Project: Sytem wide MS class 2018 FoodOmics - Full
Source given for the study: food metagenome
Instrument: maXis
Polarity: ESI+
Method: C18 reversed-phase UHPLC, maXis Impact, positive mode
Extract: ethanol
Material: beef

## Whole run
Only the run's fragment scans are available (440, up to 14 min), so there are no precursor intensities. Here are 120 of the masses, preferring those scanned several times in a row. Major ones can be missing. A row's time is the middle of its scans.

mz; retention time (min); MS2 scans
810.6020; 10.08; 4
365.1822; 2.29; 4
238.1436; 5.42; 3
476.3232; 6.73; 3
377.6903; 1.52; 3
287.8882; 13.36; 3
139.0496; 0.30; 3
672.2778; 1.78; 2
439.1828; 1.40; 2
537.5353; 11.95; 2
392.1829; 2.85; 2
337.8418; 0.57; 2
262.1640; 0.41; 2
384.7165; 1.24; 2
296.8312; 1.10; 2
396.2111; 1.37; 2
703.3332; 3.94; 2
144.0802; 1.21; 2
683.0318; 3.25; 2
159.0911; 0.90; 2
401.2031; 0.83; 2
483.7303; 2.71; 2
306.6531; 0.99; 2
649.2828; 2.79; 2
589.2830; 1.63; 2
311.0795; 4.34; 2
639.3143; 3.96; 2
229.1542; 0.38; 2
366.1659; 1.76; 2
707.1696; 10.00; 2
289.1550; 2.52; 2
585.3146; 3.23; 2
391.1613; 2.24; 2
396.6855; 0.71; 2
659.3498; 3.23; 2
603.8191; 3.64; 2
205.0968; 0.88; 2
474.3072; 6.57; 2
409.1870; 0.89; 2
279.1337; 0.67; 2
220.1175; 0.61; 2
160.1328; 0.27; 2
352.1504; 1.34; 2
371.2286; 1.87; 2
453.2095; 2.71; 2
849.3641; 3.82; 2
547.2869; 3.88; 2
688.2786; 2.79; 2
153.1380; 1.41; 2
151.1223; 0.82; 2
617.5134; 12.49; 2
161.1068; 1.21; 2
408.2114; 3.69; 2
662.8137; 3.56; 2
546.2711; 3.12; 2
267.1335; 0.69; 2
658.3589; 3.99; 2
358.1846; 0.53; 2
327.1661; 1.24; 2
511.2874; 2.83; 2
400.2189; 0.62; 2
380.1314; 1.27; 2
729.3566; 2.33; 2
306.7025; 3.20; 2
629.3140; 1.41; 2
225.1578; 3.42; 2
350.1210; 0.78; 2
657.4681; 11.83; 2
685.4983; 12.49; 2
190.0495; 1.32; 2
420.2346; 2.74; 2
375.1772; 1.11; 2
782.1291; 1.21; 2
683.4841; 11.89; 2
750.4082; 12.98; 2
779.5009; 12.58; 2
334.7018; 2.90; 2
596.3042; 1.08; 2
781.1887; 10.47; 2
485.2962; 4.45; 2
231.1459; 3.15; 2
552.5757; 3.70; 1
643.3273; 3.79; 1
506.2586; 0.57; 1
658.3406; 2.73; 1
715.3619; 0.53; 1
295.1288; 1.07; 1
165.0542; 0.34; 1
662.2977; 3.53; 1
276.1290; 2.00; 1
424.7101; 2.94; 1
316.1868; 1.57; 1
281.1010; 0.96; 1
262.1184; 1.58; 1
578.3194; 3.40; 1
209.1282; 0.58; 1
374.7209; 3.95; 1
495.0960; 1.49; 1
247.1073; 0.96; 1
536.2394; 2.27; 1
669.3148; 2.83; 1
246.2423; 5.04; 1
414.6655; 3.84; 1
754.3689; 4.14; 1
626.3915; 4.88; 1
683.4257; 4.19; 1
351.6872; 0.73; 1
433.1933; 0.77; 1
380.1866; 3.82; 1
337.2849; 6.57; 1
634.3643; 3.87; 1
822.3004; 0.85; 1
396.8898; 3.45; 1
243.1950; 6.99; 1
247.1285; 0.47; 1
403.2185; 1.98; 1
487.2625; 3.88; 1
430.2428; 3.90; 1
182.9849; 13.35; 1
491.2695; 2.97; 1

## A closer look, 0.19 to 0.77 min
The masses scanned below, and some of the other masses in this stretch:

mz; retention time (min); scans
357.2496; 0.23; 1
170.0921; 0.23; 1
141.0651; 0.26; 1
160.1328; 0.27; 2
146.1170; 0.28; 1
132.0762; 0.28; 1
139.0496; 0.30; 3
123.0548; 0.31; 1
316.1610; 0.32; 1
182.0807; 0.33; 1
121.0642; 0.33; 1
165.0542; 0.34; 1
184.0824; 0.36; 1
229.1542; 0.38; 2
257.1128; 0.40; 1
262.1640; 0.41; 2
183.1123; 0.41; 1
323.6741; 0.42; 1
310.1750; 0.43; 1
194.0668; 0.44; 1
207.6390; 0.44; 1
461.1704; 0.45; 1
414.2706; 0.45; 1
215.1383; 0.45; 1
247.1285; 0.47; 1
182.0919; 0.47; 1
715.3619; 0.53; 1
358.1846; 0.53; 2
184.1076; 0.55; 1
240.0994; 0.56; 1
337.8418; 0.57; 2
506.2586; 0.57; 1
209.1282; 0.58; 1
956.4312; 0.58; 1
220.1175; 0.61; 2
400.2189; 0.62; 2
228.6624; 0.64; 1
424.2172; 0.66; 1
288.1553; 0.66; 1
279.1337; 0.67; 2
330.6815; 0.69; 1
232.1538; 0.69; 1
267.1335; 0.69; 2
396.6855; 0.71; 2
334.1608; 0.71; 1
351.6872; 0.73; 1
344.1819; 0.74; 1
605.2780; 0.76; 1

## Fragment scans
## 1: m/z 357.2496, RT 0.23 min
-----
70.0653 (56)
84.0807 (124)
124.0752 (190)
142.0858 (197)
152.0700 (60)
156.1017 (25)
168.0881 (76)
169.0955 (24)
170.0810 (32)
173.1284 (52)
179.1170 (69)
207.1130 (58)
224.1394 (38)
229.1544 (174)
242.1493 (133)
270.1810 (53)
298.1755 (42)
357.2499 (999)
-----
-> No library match. Tentative formulas, best first: C17H33N4O4+ 0.11. Neutral losses: C3H9N to 298.1755. Small ions: 84.0807 C5H10N+, 70.0653 C4H8N+. Possible markers: 84.0807 (lysine or pipecolate immonium), 70.0653 (proline immonium).

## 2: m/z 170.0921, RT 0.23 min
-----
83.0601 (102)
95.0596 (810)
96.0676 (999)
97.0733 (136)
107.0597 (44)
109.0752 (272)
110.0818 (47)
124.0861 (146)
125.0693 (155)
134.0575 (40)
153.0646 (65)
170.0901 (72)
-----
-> Likely 3-methylhistidine, Cn1cncc1CC(N)C(=O)O (C7H11N3O2, [M+H]+). Confidence 0.75. Class: Carboxylic acids and derivatives.
Peak formulas, by exact mass:
  170.0901 C7H12N3O2+ (precursor)
  153.0646 C7H9N2O2+ (loss of NH3)
  125.0693 C6H9N2O+ (loss of CH3NO)
  124.0861 C6H10N3+ (loss of CH2O2)
  109.0752 C6H9N2+ (loss of CH3NO2)
  107.0597 C6H7N2+ (loss of CH5NO2)
  95.0596 C5H7N2+ (loss of C2H5NO2)
  83.0601 C4H7N2+ (loss of C3H5NO2)
Structure candidates for C7H11N3O2 [M+H]+, most likely first:
  3-methylhistidine, Cn1cncc1CC(N)C(=O)O (0.75)
  1-Methyl-L-histidine, Cn1cnc(CC(N)C(=O)O)c1 (0.05)
  not listed (0.20)

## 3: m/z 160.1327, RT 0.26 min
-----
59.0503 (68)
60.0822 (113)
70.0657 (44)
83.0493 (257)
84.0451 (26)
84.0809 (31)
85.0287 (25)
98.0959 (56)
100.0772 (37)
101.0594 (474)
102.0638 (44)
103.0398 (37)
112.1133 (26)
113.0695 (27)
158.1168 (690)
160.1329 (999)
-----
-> Composition C8H18NO2+; not identified further.

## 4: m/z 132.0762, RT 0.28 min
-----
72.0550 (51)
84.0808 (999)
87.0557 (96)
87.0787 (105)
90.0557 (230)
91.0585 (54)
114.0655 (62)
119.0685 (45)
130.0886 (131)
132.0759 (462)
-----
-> Tentative composition C4H10N3O2+. Much of the strong signal is not assigned to this ion.

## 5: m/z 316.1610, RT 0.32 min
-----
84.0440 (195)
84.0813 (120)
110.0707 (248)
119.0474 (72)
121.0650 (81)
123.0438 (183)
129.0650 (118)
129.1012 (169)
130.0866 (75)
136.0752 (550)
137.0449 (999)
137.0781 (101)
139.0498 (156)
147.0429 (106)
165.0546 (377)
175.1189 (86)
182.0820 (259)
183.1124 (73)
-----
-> [M+H]+ of C12H21N5O5; a weak lead is N2-Acetyl-glutaminyl-glutamamide, CC(=O)NC(CCC(N)=O)C(=O)NC(CCC(N)=O)C(N)=O or something close to it. This scan alone may not settle the call. Confidence 0.63.
Peak formulas, by exact mass:
  183.1124 C9H15N2O2+ (loss of C3H7N3O3)
  175.1189 C6H15N4O2+ (loss of C6H7NO3)
  165.0546 C9H9O3+ (loss of C3H13N5O2)
  147.0429 C9H7O2+
  136.0752 C8H10NO+ (loss of C4H12N4O4)
  130.0866 C6H12NO2+ (loss of C6H10N4O3)
  129.0650 C5H9N2O2+ (loss of C7H13N3O3)
  123.0438 C7H7O2+ (loss of C5H15N5O3)
  121.0650 C8H9O+ (loss of C4H13N5O4)
  110.0707 C5H8N3+
  84.0813 C5H10N+
  84.0440 C4H6NO+

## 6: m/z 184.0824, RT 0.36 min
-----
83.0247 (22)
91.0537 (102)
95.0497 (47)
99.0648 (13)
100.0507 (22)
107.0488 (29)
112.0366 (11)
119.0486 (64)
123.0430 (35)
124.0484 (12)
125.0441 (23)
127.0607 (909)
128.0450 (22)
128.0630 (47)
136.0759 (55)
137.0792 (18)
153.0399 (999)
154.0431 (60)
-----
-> Tentative composition C6H10N5O2+. Confidence 0.68.
Peak formulas, by exact mass:
  153.0399 C5H5N4O2+ (loss of CH5N)
  127.0607 C4H7N4O+ (loss of C2H3NO)

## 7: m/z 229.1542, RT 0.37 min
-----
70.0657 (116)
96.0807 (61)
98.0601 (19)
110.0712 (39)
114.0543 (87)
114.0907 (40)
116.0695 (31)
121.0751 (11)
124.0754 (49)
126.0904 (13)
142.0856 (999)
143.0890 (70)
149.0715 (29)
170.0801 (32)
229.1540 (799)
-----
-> [M]+ of C11H21N2O3; best candidate, uncertain: Tmap, CC(C(=O)N1CCCC1C(=O)[O-])[N+](C)(C)C. Confidence 0.69.
Peak formulas, by exact mass:
  229.1540 C11H21N2O3+ (precursor)
  142.0856 C7H12NO2+ (loss of C4H9NO)
  124.0754 C7H10NO+ (loss of C4H11NO2)
  114.0907 C6H12NO+ (loss of C5H9NO2)
  114.0543 C5H8NO2+ (loss of C6H13NO)
  96.0807 C6H10N+ (loss of C5H11NO3)
  70.0657 C4H8N+ (loss of C7H13NO3)
Structure candidates, most likely first:
  Tmap, CC(C(=O)N1CCCC1C(=O)[O-])[N+](C)(C)C as [M]+ (0.69)
  C[N+](C)(C)CCC(=O)N1CCCC1C(=O)O as [M]+ (in silico) (0.03)
  not listed (0.28)

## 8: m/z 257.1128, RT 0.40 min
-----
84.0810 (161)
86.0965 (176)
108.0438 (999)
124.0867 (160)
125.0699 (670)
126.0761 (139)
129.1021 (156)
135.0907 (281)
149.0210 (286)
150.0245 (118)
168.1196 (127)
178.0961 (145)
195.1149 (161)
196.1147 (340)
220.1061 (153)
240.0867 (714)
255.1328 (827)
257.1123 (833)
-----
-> Likely formula C11H16N2O5 ([M+H]+, ion C11H17N2O5+). Confidence 0.74.
Peak formulas, by exact mass:
  257.1123 C11H17N2O5+ (precursor)
  240.0867 C11H14NO5+ (loss of NH3)
  135.0907 C8H11N2+ (loss of C3H6O5)
  125.0699 C6H9N2O+ (loss of C5H8O4)
  108.0438 C6H6NO+ (loss of C5H11NO4)
  86.0965 C5H12N+ (loss of C6H5NO5)
  84.0810 C5H10N+ (loss of C6H7NO5)
Structure candidates for C11H16N2O5 [M+H]+, most likely first:
  1-(beta-Ribofuranosyl)-1,4-dihydronicotinamide, NC(=O)C1=CN(C2OC(CO)C(O)C2O)C=CC1 (0.39)
  NC(=O)C1=CN(C2OC(CO)C(O)C2O)CC=C1 (0.08)
  Cc1cn(C2OC(CO)C(O)C2O)c(=O)nc1C (0.04)
  not listed (0.49)

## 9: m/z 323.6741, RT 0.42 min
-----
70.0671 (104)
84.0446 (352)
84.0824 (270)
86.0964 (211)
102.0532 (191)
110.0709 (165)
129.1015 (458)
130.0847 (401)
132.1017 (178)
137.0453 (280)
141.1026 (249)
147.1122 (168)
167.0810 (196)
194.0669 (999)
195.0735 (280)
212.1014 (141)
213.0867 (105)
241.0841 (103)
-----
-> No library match. Formula: undetermined. Small ions: 86.0964 C5H12N+, 84.0446 C4H6NO+. Possible markers: 86.0964 (leucine or isoleucine immonium), 84.0446 (glutamate or glutamine fragment).

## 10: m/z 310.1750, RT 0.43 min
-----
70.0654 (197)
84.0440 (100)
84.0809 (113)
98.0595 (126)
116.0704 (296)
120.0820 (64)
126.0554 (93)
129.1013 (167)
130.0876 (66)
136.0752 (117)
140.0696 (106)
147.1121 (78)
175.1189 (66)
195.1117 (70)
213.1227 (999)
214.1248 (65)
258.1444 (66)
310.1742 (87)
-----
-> [M+H]+ of C15H23N3O4; a weak lead is Pro-Pro-Pro, O=C(O)C1CCCN1C(=O)C1CCCN1C(=O)C1CCCN1 or something close to it. Confidence 0.64.
Peak formulas, by exact mass:
  310.1742 C15H24N3O4+ (precursor)
  258.1444 C11H20N3O4+ (loss of C4H4)
  213.1227 C10H17N2O3+ (loss of C5H7NO)
  195.1117 C10H15N2O2+ (loss of C5H9NO2)
  147.1121 C6H15N2O2+ (loss of C9H9NO2)
  140.0696 C7H10NO2+ (loss of C8H14N2O2)
  136.0752 C8H10NO+ (loss of C7H14N2O3)
  126.0554 C6H8NO2+ (loss of C9H16N2O2)
  116.0704 C5H10NO2+ (loss of C10H14N2O2)
  98.0595 C5H8NO+
  84.0809 C5H10N+
  84.0440 C4H6NO+
  70.0654 C4H8N+

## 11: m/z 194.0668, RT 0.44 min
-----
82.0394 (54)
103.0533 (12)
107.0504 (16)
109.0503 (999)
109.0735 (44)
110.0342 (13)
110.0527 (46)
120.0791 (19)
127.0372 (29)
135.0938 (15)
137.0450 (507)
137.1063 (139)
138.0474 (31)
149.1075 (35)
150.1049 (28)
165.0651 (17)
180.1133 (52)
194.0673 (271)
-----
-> [M+H]+ of C7H7N5O2; best candidate, uncertain: Toxoflavin, Cn1ncnc2c(=O)n(C)c(=O)nc1-2. Confidence 0.62. Class: Diazines.
Peak formulas, by exact mass:
  194.0673 C7H8N5O2+ (precursor)
  137.0450 C5H5N4O+ (loss of C2H3NO)
  109.0503 C4H5N4+ (loss of C3H3NO2)
  82.0394 C3H4N3+ (loss of C4H4N2O2)
Structure candidates for C7H7N5O2 [M+H]+, most likely first:
  Toxoflavin, Cn1ncnc2c(=O)n(C)c(=O)nc1-2 (0.62)
  Fervenulin, Cn1c(=O)c2ncnnc2n(C)c1=O (0.12)
  not listed (0.26)

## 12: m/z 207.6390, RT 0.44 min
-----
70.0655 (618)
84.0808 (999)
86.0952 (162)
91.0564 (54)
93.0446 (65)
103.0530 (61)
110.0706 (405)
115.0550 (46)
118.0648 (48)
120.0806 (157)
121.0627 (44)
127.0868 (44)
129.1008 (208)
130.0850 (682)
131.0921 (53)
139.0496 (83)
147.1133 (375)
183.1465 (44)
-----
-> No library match. Formula: undetermined.

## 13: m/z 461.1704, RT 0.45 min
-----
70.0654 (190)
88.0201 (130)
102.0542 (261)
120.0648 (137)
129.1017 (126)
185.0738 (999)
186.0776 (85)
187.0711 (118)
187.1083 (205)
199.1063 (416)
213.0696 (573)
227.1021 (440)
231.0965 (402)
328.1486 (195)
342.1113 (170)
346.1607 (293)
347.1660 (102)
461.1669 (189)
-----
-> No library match. Tentative formulas, best first: C23H29N2O6S+ 0.09. Small ions: 120.0648 C4H10NO3+, 102.0542 C4H8NO2+, 70.0654 C4H8N+. Possible markers: 70.0654 (proline immonium).

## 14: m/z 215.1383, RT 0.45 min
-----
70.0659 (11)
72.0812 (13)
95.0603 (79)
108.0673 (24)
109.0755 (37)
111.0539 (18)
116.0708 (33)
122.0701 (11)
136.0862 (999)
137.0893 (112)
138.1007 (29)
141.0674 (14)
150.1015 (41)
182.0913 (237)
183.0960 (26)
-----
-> Composition C10H19N2O3+; not identified further. This scan alone may not settle the call. Much of the strong signal is not assigned to this ion.

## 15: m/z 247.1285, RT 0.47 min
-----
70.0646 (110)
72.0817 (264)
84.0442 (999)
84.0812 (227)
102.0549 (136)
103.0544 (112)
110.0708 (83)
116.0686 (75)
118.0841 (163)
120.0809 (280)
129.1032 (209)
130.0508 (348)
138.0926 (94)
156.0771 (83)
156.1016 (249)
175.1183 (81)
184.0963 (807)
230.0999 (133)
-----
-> [M+H]+ of C10H18N2O5; best candidate, uncertain: gamma-glutamylvaline, CC(C)C(NC(=O)CCC(N)C(=O)O)C(=O)O. Confidence 0.52. Class: Carboxylic acids and derivatives.
Peak formulas, by exact mass:
  230.0999 C10H16NO5+ (loss of NH3)
  184.0963 C9H14NO3+ (loss of CH5NO2)
  156.1016 C8H14NO2+ (loss of C2H5NO3)
  130.0508 C8H6N2+•
  120.0809 C8H10N+
  103.0544 C8H7+
  102.0549 C4H8NO2+ (loss of C6H11NO3)
  84.0812 C5H10N+ (loss of C5H9NO5)
  84.0442 C4H6NO+ (loss of C6H13NO4)
  72.0817 C4H10N+ (loss of C6H9NO5)
  70.0646 C4H8N+ (loss of C6H11NO5)
Structure candidates for C10H18N2O5 [M+H]+, most likely first:
  gamma-glutamylvaline, CC(C)C(NC(=O)CCC(N)C(=O)O)C(=O)O (0.52)
  2-amino-5-[[(1S)-1-carboxybutyl]amino]-5-oxopentanoic acid, CCCC(NC(=O)CCC(N)C(=O)O)C(=O)O (0.04)
  H-glu-val-oh, CC(C)C(NC(=O)C(N)CCC(=O)O)C(=O)O (0.03)
  not listed (0.41)

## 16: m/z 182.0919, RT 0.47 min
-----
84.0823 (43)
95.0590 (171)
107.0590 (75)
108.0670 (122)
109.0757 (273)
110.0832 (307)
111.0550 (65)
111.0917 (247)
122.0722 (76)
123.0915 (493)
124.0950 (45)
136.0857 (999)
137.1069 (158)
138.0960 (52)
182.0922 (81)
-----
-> Tentative composition C8H12N3O2+. This scan alone may not settle the call. Confidence 0.74.
Peak formulas, by exact mass:
  182.0922 C8H12N3O2+ (precursor)
  136.0857 C7H10N3+ (loss of CH2O2)
  123.0915 C7H11N2+ (loss of CHNO2)
  111.0917 C6H11N2+ (loss of C2HNO2)
  111.0550 C5H7N2O+ (loss of C3H5NO)
  109.0757 C6H9N2+ (loss of C2H3NO2)
  108.0670 C6H8N2+•
  107.0590 C6H7N2+ (loss of C2H5NO2)
  95.0590 C5H7N2+ (loss of C3H5NO2)

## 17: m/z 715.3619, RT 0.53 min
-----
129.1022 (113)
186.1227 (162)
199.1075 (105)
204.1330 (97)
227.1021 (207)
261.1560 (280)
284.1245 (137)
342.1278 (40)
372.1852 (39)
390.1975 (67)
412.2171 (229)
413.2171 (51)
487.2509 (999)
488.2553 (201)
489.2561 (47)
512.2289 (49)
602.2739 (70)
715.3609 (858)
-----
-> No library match. Formula: undetermined.

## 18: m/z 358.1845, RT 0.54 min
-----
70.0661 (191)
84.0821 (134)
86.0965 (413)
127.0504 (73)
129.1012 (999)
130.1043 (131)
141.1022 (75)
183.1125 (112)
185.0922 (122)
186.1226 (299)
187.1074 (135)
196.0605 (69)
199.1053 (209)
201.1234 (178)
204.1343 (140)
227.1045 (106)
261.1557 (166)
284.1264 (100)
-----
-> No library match. Formula: undetermined. Small ions: 141.1022 C7H13N2O+, 86.0965 C5H12N+, 70.0661 C4H8N+. Possible markers: 86.0965 (leucine or isoleucine immonium), 70.0661 (proline immonium).

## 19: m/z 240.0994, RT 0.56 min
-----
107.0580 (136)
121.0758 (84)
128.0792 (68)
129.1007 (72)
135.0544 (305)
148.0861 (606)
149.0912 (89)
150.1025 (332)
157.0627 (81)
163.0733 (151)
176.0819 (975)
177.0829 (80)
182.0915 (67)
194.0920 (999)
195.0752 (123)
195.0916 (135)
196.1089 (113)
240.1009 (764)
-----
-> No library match. Formula: undetermined. Neutral losses: CO2 to 196.1089, CH2O2 + H2O to 176.0819.

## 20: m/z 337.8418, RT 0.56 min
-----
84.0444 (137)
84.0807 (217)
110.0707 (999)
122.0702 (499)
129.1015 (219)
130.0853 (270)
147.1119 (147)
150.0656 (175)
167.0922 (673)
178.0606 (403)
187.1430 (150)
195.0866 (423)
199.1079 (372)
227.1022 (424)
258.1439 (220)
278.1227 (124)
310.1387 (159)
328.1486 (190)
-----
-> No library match. Formula: undetermined. Small ions: 84.0807 C5H10N+, 84.0444 C4H6NO+. Possible markers: 84.0807 (lysine or pipecolate immonium).

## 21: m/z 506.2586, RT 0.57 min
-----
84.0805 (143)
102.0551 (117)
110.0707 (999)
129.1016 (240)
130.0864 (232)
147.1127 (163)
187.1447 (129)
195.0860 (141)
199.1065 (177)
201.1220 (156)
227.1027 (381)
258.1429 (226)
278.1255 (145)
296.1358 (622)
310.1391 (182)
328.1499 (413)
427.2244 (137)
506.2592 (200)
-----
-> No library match. Formula: undetermined. Small ions: 130.0864 C6H12NO2+, 102.0551 C4H8NO2+, 84.0805 C5H10N+.

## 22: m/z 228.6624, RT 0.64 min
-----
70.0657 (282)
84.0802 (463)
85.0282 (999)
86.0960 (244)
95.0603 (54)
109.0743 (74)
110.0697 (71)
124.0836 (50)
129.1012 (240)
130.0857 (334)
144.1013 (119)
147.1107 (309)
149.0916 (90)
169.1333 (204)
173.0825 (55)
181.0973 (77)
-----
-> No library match. Formula: undetermined.

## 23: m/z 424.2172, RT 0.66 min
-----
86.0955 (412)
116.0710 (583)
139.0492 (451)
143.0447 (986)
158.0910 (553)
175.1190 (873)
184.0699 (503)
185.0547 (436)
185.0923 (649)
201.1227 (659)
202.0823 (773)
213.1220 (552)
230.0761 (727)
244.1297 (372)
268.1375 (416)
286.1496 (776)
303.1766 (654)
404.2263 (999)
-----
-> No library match. Formula: undetermined. Small ions: 139.0492 C6H7N2O2+, 116.0710 C5H10NO2+, 86.0955 C5H12N+. Possible markers: 86.0955 (leucine or isoleucine immonium).

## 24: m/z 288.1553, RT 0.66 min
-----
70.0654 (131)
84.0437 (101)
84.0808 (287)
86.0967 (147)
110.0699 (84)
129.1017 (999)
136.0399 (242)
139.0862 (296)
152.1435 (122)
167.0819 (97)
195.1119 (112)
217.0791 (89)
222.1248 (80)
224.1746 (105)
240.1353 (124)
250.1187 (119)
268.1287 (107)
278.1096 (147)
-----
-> Tentative composition C12H22N3O5+. Confidence 0.69.
Peak formulas, by exact mass:
  195.1119 C10H15N2O2+ (loss of C2H7NO3)
  167.0819 C8H11N2O2+ (loss of C4H11NO3)
  152.1435 C10H18N+ (loss of C2H4N2O5)
  139.0862 C7H11N2O+ (loss of C5H11NO4)
  136.0399 C7H6NO2+
  110.0699 C5H8N3+ (loss of C7H14O5)
  86.0967 C5H12N+
  84.0808 C5H10N+
  84.0437 C4H6NO+
  70.0654 C4H8N+

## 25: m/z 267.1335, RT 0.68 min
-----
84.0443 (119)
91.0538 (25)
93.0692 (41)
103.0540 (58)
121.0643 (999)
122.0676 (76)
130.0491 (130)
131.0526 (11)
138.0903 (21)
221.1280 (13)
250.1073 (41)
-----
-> Likely gamma-glutamyltyramine, NC(CCC(=O)NCCc1ccc(O)cc1)C(=O)O (C13H18N2O4, [M+H]+). Confidence 0.70. Class: Carboxylic acids and derivatives.
Peak formulas, by exact mass:
  250.1073 C13H16NO4+ (loss of NH3)
  130.0491 C5H8NO3+ (loss of C8H11NO)
  121.0643 C8H9O+ (loss of C5H10N2O3)
  103.0540 C8H7+ (loss of C5H12N2O4)
  93.0692 C7H9+ (loss of C6H10N2O4)
  84.0443 C4H6NO+ (loss of C9H13NO3)
Structure candidates for C13H18N2O4 [M+H]+, most likely first:
  gamma-glutamyltyramine, NC(CCC(=O)NCCc1ccc(O)cc1)C(=O)O (0.70)
  NC(=O)CCC(NCCc1ccc(O)cc1)C(=O)O (0.03)
  not listed (0.27)

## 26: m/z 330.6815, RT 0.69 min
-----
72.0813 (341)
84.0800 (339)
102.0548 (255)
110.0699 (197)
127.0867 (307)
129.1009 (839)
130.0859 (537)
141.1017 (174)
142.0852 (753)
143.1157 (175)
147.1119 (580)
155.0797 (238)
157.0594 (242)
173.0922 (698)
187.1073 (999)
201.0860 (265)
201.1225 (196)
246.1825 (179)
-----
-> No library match. Formula: undetermined. Small ions: 127.0867 C6H11N2O+, 102.0548 C4H8NO2+, 84.0800 C5H10N+, 72.0813 C4H10N+. Possible markers: 84.0800 (lysine or pipecolate immonium).

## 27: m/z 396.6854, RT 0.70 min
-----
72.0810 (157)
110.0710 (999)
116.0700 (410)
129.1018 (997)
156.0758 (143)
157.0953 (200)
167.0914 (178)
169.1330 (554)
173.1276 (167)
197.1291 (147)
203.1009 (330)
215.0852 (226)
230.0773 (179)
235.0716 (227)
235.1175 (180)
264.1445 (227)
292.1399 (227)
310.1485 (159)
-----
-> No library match. Formula: undetermined. Small ions: 116.0700 C5H10NO2+, 72.0810 C4H10N+.

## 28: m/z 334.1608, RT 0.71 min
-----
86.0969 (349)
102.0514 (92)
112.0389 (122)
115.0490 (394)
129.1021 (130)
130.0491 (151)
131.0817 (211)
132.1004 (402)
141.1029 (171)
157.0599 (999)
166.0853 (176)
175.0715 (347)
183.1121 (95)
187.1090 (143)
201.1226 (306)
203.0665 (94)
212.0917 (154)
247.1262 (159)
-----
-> Likely formula C13H23N3O7 ([M+H]+, ion C13H24N3O7+). Confidence 1.00.
Peak formulas, by exact mass:
  247.1262 C10H19N2O5+ (loss of C3H5NO2)
  212.0917 C10H14NO4+ (loss of C3H10N2O3)
  203.0665 C7H11N2O5+ (loss of C6H13NO2)
  201.1226 C9H17N2O3+ (loss of C4H7NO4)
  187.1090 C11H13N3+•
  183.1121 C9H15N2O2+ (loss of C4H9NO5)
  175.0715 C6H11N2O4+ (loss of C7H13NO3)
  166.0853 C9H12NO2+ (loss of C4H12N2O5)
  157.0599 C6H9N2O3+ (loss of C7H15NO4)
  132.1004 C6H14NO2+
  131.0817 C5H11N2O2+
  130.0491 C5H8NO3+
  115.0490 C4H7N2O2+
  112.0389 C5H6NO2+
  86.0969 C5H12N+
Structure candidates for C13H23N3O7 [M+H]+, most likely first:
  Ser-Asp-Leu, CC(C)CC(NC(=O)C(CC(=O)O)NC(=O)C(N)CO)C(=O)O (0.08)
  Ser-Asp-Ile, CCC(C)C(NC(=O)C(CC(=O)O)NC(=O)C(N)CO)C(=O)O (0.04)
  not listed (0.88)

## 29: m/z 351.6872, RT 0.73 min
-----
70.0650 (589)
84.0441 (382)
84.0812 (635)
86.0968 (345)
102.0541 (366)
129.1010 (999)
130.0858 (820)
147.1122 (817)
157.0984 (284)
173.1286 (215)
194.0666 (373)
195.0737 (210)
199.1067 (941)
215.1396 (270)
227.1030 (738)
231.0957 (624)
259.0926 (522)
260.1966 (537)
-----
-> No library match. Formula: undetermined. Small ions: 102.0541 C4H8NO2+, 86.0968 C5H12N+, 84.0812 C5H10N+, 84.0441 C4H6NO+, 70.0650 C4H8N+. Possible markers: 86.0968 (leucine or isoleucine immonium), 84.0812 (lysine or pipecolate immonium), 84.0441 (glutamate or glutamine fragment).

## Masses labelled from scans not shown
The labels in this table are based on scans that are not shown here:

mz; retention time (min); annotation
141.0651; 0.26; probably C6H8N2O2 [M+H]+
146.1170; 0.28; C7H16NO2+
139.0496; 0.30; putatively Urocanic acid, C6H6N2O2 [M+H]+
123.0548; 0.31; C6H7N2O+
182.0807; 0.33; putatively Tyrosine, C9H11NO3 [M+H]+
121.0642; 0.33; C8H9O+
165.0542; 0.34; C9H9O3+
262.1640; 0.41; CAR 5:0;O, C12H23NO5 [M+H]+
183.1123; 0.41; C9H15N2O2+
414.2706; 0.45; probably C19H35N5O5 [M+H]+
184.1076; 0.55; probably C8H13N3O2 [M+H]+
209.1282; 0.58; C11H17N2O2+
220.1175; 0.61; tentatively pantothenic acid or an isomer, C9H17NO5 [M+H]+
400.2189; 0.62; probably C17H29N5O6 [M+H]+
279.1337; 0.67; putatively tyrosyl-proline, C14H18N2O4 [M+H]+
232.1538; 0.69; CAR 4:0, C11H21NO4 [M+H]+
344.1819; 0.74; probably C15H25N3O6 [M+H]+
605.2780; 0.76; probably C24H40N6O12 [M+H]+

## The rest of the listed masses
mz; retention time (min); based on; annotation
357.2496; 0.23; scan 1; unknown
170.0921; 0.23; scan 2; likely 3-methylhistidine, C7H11N3O2 [M+H]+
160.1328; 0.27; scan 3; probably C8H18NO2+
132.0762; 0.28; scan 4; tentatively C4H10N3O2+ (the spectrum may be mixed)
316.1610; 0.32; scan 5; tentatively N2-Acetyl-glutaminyl-glutamamide or an isomer, C12H21N5O5 [M+H]+
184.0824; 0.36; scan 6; tentatively C6H10N5O2+
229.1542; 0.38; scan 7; tentatively Tmap, C11H21N2O3 [M]+
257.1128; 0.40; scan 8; probably C11H16N2O5 [M+H]+
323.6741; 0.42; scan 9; unknown
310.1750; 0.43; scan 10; tentatively Pro-Pro-Pro or an isomer, C15H23N3O4 [M+H]+
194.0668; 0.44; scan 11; tentatively Toxoflavin, C7H7N5O2 [M+H]+
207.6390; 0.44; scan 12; unknown
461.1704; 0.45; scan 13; unknown
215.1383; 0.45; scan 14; probably C10H19N2O3+ (the spectrum may be mixed)
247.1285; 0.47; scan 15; tentatively gamma-glutamylvaline, C10H18N2O5 [M+H]+
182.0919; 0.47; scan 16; tentatively C8H12N3O2+
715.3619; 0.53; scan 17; unknown
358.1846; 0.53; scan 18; unknown
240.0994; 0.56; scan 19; unknown
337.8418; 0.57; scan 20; unknown
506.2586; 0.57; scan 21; unknown
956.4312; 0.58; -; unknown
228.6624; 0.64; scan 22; unknown
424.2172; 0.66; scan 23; unknown
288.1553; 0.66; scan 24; tentatively C12H22N3O5+
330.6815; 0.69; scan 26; unknown
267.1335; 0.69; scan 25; likely gamma-glutamyltyramine, C13H18N2O4 [M+H]+
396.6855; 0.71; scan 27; unknown
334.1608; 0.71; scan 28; probably C13H23N3O7 [M+H]+
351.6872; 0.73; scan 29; unknown